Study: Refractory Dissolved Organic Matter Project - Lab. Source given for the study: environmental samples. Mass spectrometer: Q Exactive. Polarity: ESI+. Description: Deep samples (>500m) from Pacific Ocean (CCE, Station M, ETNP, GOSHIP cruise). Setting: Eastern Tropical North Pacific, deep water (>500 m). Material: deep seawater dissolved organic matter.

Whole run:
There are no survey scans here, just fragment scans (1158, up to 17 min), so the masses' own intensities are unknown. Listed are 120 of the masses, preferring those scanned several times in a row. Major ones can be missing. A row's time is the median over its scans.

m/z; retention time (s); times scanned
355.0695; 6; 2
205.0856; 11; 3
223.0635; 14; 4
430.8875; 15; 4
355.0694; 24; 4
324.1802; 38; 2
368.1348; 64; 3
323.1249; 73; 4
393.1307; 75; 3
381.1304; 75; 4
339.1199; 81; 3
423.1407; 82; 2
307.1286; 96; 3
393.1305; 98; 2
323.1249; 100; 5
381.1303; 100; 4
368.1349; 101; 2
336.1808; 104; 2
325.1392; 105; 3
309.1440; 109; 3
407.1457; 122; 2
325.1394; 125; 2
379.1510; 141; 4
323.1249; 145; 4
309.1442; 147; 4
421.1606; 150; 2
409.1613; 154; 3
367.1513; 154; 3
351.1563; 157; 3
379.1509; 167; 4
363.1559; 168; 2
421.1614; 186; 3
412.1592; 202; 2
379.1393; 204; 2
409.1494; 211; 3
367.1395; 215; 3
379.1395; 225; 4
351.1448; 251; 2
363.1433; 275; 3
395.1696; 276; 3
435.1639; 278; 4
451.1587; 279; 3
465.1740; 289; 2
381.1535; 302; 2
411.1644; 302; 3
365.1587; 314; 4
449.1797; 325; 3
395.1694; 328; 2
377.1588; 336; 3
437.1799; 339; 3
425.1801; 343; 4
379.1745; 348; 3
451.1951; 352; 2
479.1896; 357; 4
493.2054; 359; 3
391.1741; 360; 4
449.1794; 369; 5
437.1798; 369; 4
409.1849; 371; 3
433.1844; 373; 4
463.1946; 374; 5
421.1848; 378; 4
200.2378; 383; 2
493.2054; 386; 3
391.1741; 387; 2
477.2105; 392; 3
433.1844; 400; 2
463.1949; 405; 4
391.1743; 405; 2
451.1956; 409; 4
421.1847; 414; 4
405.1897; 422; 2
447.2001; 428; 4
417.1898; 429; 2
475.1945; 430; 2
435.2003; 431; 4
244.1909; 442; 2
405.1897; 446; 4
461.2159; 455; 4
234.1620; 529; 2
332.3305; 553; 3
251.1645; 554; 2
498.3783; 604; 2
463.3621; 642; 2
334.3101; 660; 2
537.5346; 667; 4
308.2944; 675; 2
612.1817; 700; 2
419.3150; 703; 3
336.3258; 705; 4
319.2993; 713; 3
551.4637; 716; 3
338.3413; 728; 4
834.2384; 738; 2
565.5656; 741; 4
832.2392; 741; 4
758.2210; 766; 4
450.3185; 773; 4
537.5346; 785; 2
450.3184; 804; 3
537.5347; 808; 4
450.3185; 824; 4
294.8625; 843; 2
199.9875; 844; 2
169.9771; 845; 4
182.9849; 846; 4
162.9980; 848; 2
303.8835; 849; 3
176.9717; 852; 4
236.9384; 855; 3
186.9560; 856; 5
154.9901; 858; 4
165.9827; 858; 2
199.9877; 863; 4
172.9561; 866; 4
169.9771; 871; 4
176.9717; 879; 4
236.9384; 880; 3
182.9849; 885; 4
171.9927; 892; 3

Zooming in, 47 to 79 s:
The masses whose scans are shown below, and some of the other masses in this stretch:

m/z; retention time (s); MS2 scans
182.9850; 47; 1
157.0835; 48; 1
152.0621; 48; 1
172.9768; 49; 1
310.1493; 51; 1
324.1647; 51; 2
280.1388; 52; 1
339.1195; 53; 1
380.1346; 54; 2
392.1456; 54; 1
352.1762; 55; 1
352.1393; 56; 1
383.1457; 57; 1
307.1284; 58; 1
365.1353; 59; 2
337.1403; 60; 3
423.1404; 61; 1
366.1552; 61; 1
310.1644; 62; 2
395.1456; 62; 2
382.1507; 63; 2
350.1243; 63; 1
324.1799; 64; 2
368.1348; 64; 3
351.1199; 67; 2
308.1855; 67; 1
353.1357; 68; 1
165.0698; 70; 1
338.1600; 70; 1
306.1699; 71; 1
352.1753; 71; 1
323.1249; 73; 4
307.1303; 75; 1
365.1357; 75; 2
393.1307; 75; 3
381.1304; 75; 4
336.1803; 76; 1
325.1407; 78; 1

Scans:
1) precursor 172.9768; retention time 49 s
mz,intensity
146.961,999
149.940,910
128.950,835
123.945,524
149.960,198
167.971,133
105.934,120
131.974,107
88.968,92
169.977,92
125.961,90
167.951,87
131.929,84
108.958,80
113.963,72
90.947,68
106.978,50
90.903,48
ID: Likely inorganic or metal-containing ion.

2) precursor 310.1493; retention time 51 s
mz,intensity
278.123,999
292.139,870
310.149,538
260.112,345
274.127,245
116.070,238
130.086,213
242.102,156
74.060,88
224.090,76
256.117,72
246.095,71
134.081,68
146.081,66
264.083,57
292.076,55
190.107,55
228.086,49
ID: C12H24NO8+; most likely C12H23NO8 as [M+H]+. No structure assigned.
Peak assignments: 74.060 C3H8NO+ | 116.070 C5H10NO2+ | 130.086 C6H12NO2+ | 134.081 C5H12NO3+ | 146.081 C6H12NO3+ | 190.107 C8H16NO4+ | 224.090 C11H14NO4+ | 228.086 C10H14NO5+ | 242.102 C11H16NO5+ | 256.117 C12H18NO5+ (3 H2O lost) | 260.112 C11H18NO6+ | 274.127 C12H20NO6+ (2 H2O lost) | 278.123 C11H20NO7+ (CH4O lost) | 292.139 C12H22NO7+ (H2O lost) | 310.149 precursor

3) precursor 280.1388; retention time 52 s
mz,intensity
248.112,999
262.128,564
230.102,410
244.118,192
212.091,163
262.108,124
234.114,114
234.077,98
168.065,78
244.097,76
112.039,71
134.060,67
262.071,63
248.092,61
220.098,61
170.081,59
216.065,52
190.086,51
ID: C11H22NO7+; most likely C11H21NO7 as [M+H]+. No structure assigned. Likely class: Organooxygen compounds.
Chance of each structure for C11H21NO7 [M+H]+: COC1OC(C)C(NC(=O)C(O)CCO)C(O)C1O, p=0.29 | COC1C(O)OC(C)C(NC(=O)C(O)CCO)C1O, p=0.09 | COCCCNC(=O)C1OC(CO)C(O)C(O)C1O, p=0.03 | none of these, p=0.59
Peak assignments: 112.039 C5H6NO2+ | 134.060 C8H8NO+ | 168.065 C8H10NO3+ | 170.081 C8H12NO3+ | 190.086 C11H12NO2+ | 212.091 C10H14NO4+ | 230.102 C10H16NO5+ | 248.112 C10H18NO6+ (CH4O lost) | 262.128 C11H20NO6+ (H2O lost)

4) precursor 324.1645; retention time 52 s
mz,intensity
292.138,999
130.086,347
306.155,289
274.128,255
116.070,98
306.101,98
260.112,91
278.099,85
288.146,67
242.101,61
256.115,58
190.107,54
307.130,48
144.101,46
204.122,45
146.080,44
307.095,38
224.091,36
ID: C13H26NO8+; most likely C13H25NO8 as [M+H]+. No structure assigned.
Peak assignments: 116.070 C5H10NO2+ | 130.086 C6H12NO2+ | 144.101 C7H14NO2+ | 146.080 C6H12NO3+ | 190.107 C8H16NO4+ | 204.122 C9H18NO4+ | 242.101 C11H16NO5+ | 260.112 C11H18NO6+ | 274.128 C12H20NO6+ | 292.138 C12H22NO7+ (CH4O lost)

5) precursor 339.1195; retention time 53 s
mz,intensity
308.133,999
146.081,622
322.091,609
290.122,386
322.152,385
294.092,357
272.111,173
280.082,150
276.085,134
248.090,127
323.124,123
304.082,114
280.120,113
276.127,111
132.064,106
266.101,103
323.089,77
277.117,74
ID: Tentative composition C15H19N2O7+. A better scan would help confirm this.

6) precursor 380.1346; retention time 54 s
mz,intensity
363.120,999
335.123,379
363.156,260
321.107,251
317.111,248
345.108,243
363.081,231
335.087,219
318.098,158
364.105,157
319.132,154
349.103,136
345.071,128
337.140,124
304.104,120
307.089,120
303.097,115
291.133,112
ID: Likely metal adduct ion.

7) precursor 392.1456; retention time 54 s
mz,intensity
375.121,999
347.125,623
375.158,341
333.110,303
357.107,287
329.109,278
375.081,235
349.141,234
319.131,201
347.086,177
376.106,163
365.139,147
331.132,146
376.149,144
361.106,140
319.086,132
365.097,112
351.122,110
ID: Neutral losses: H2O + NH3 to 357.107, CH3NO to 347.125. Formula: undetermined. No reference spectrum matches.

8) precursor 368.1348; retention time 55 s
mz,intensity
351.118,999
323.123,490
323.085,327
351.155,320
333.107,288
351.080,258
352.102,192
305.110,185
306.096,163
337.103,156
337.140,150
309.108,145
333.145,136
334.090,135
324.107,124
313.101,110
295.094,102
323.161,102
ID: Likely metal adduct ion.

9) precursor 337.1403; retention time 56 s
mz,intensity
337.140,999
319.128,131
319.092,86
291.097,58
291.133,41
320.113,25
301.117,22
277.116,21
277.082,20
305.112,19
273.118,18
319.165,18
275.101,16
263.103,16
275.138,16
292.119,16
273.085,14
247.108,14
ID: Neutral losses: NH3 to 320.113, H2O to 319.128, 2 H2O to 301.117, C2H6O to 291.097. Formula: undetermined. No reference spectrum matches.

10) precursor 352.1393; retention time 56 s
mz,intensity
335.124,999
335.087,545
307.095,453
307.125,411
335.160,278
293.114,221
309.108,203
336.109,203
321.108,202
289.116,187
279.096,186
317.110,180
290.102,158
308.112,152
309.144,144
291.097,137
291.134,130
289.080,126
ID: Likely metal adduct ion.

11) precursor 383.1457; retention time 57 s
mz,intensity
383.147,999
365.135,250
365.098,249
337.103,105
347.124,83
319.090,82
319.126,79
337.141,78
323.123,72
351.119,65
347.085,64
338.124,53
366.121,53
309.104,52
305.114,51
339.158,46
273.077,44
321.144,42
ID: Neutral losses: H2O to 365.135, 2 H2O to 347.124, CH2O2 to 337.141, C2H6O to 337.103. Formula: undetermined. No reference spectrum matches.

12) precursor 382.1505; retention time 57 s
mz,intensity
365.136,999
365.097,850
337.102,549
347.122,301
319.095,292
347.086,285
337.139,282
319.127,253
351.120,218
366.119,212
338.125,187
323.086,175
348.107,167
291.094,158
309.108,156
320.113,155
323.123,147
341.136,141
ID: Likely metal adduct ion.

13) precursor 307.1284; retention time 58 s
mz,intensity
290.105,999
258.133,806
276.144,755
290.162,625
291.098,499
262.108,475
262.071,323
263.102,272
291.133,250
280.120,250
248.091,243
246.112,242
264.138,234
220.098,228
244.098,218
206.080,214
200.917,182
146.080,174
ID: The ion is C15H19N2O5+. A better scan would help confirm this.

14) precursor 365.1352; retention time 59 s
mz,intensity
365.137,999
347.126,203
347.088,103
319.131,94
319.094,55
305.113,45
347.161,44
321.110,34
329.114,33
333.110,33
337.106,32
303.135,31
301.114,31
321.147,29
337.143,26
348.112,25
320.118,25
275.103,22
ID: Neutral losses: 2 H2O to 329.114, C2H6O to 319.094, C2H4O2 to 305.113. Formula: undetermined. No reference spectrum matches.

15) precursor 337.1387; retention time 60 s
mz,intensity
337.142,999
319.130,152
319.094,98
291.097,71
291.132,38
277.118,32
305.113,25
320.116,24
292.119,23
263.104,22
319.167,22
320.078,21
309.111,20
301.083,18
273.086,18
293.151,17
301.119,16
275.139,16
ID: Neutral losses: CH2O2 to 291.132, C2H6O to 291.097, C2H4O2 to 277.118. Formula: undetermined. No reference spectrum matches.

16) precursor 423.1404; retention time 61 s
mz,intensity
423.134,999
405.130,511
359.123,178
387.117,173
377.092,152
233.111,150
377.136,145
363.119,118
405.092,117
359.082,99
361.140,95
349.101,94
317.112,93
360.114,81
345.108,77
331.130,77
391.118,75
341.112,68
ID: Neutral losses: H2O to 405.130, C2H4O2 to 363.119, CH2O2 + H2O to 359.123. Formula: undetermined. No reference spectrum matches.

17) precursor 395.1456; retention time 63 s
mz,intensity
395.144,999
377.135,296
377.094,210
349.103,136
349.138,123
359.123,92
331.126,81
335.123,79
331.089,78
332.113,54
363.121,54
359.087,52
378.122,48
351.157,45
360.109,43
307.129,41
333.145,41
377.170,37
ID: Likely metal adduct ion.

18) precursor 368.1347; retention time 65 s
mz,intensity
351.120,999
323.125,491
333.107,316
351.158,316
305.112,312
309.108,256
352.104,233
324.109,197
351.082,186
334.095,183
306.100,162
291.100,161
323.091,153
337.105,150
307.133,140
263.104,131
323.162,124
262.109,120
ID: Likely metal adduct ion.

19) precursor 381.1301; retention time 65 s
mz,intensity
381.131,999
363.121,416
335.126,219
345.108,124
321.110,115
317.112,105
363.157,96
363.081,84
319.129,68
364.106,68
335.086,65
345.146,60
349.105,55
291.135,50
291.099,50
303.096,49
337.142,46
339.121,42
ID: Likely metal adduct ion.

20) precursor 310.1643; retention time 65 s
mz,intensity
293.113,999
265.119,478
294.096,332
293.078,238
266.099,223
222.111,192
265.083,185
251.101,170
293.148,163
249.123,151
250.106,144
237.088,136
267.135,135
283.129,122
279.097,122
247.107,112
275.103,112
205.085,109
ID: Tentative composition C16H24NO5+. Another ion of the same compound would help confirm this. Some main peaks are unassigned, so the spectrum may be mixed.

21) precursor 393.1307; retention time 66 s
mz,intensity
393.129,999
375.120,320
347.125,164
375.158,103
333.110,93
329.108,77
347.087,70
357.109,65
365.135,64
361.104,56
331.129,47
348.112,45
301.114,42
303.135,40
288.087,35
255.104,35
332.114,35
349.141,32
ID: Neutral losses: H2O to 375.120, CO to 365.135, 2 H2O to 357.109, CH2O2 to 347.125. Formula: undetermined. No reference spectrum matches.

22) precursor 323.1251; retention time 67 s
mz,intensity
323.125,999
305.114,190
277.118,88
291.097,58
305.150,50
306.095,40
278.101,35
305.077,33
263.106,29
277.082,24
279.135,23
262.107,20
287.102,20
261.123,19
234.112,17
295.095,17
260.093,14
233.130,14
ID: Neutral losses: H2O to 305.114, CH4O to 291.097, CH2O2 to 277.118, C2H6O to 277.082. Tentative formulas, best first: C18H20NaO4+, score 0.10. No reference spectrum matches.

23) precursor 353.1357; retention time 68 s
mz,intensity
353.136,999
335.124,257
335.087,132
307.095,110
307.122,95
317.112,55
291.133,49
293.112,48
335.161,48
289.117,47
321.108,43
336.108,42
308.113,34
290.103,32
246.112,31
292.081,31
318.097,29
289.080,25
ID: Neutral losses: NH3 to 336.108, H2O to 335.124, CH4O to 321.108, CH3NO to 308.113. Formula: undetermined. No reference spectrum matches.

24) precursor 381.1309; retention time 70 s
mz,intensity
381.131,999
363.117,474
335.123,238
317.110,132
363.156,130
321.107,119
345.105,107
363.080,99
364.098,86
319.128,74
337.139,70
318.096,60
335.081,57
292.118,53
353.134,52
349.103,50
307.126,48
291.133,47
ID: Likely metal adduct ion.

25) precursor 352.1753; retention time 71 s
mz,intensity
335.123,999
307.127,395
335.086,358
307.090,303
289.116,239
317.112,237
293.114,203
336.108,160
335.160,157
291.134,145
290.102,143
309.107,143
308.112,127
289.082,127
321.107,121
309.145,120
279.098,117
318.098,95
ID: Likely metal adduct ion. A better scan would help confirm this.

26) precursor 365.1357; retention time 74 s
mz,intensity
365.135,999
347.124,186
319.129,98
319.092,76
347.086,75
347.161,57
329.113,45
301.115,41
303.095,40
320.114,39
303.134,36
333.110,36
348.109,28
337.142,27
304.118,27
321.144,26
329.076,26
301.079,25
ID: Tentative composition C20H22NaO5+. Another ion of the same compound would help confirm this.

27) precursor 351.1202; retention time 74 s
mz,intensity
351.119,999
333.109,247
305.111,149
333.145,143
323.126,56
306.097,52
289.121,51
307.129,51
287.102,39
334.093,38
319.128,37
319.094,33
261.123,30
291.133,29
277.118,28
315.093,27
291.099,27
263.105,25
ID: Neutral losses: NH3 to 334.093, H2O to 333.109, CO to 323.126, CO2 to 307.129. Formula: undetermined. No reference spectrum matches.

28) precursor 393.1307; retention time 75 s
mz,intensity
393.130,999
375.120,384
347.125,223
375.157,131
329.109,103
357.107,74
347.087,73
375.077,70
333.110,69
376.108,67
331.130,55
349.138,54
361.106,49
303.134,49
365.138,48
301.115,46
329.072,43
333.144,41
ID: Tentative composition C23H21O6+. The call may need more than this one scan.

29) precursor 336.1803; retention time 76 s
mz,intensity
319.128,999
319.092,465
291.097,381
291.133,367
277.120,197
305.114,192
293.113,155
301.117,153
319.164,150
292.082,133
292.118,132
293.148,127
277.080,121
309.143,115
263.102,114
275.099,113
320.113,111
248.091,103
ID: Tentative composition C18H26NO5+. The call may need more than this one scan. Some main peaks are unassigned, so the spectrum may be mixed.

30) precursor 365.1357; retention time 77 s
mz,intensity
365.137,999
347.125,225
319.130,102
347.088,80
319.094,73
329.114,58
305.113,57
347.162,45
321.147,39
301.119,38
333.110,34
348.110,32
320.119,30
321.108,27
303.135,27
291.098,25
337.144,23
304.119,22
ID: Neutral losses: H2O to 347.125, 2 H2O to 329.114, CH2O2 to 319.130, C2H6O to 319.094. Formula: undetermined. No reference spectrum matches.

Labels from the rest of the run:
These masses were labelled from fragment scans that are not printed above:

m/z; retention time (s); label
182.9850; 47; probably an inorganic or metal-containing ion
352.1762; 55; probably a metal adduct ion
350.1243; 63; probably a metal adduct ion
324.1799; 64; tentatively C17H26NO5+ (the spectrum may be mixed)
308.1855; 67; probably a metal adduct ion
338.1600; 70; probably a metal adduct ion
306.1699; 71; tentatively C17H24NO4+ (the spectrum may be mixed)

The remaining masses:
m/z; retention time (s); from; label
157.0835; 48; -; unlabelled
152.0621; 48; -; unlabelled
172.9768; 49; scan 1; probably an inorganic or metal-containing ion
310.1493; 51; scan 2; probably C12H23NO8 [M+H]+
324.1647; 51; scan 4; probably C13H25NO8 [M+H]+
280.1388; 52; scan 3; probably C11H21NO7 [M+H]+
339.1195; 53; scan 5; tentatively C15H19N2O7+
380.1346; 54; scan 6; probably a metal adduct ion
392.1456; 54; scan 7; unlabelled
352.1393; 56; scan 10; probably a metal adduct ion
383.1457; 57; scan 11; unlabelled
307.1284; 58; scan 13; probably C15H19N2O5+
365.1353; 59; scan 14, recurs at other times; unlabelled (perhaps background, or a peak's tail)
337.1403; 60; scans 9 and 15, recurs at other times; unlabelled (perhaps background, or a peak's tail)
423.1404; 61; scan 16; unlabelled
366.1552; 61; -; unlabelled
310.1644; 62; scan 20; tentatively C16H24NO5+ (the spectrum may be mixed)
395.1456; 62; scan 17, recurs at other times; probably a metal adduct ion (perhaps background, or a peak's tail)
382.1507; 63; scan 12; probably a metal adduct ion
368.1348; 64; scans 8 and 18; probably a metal adduct ion
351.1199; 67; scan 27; unlabelled
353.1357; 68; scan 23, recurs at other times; unlabelled (perhaps background, or a peak's tail)
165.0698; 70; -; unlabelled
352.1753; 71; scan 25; probably a metal adduct ion
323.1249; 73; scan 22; unlabelled
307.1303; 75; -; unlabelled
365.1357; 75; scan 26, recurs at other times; tentatively C20H22NaO5+ (perhaps background, or a peak's tail)
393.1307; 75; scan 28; tentatively C23H21O6+
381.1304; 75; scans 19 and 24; probably a metal adduct ion
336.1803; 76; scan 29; tentatively C18H26NO5+ (the spectrum may be mixed)
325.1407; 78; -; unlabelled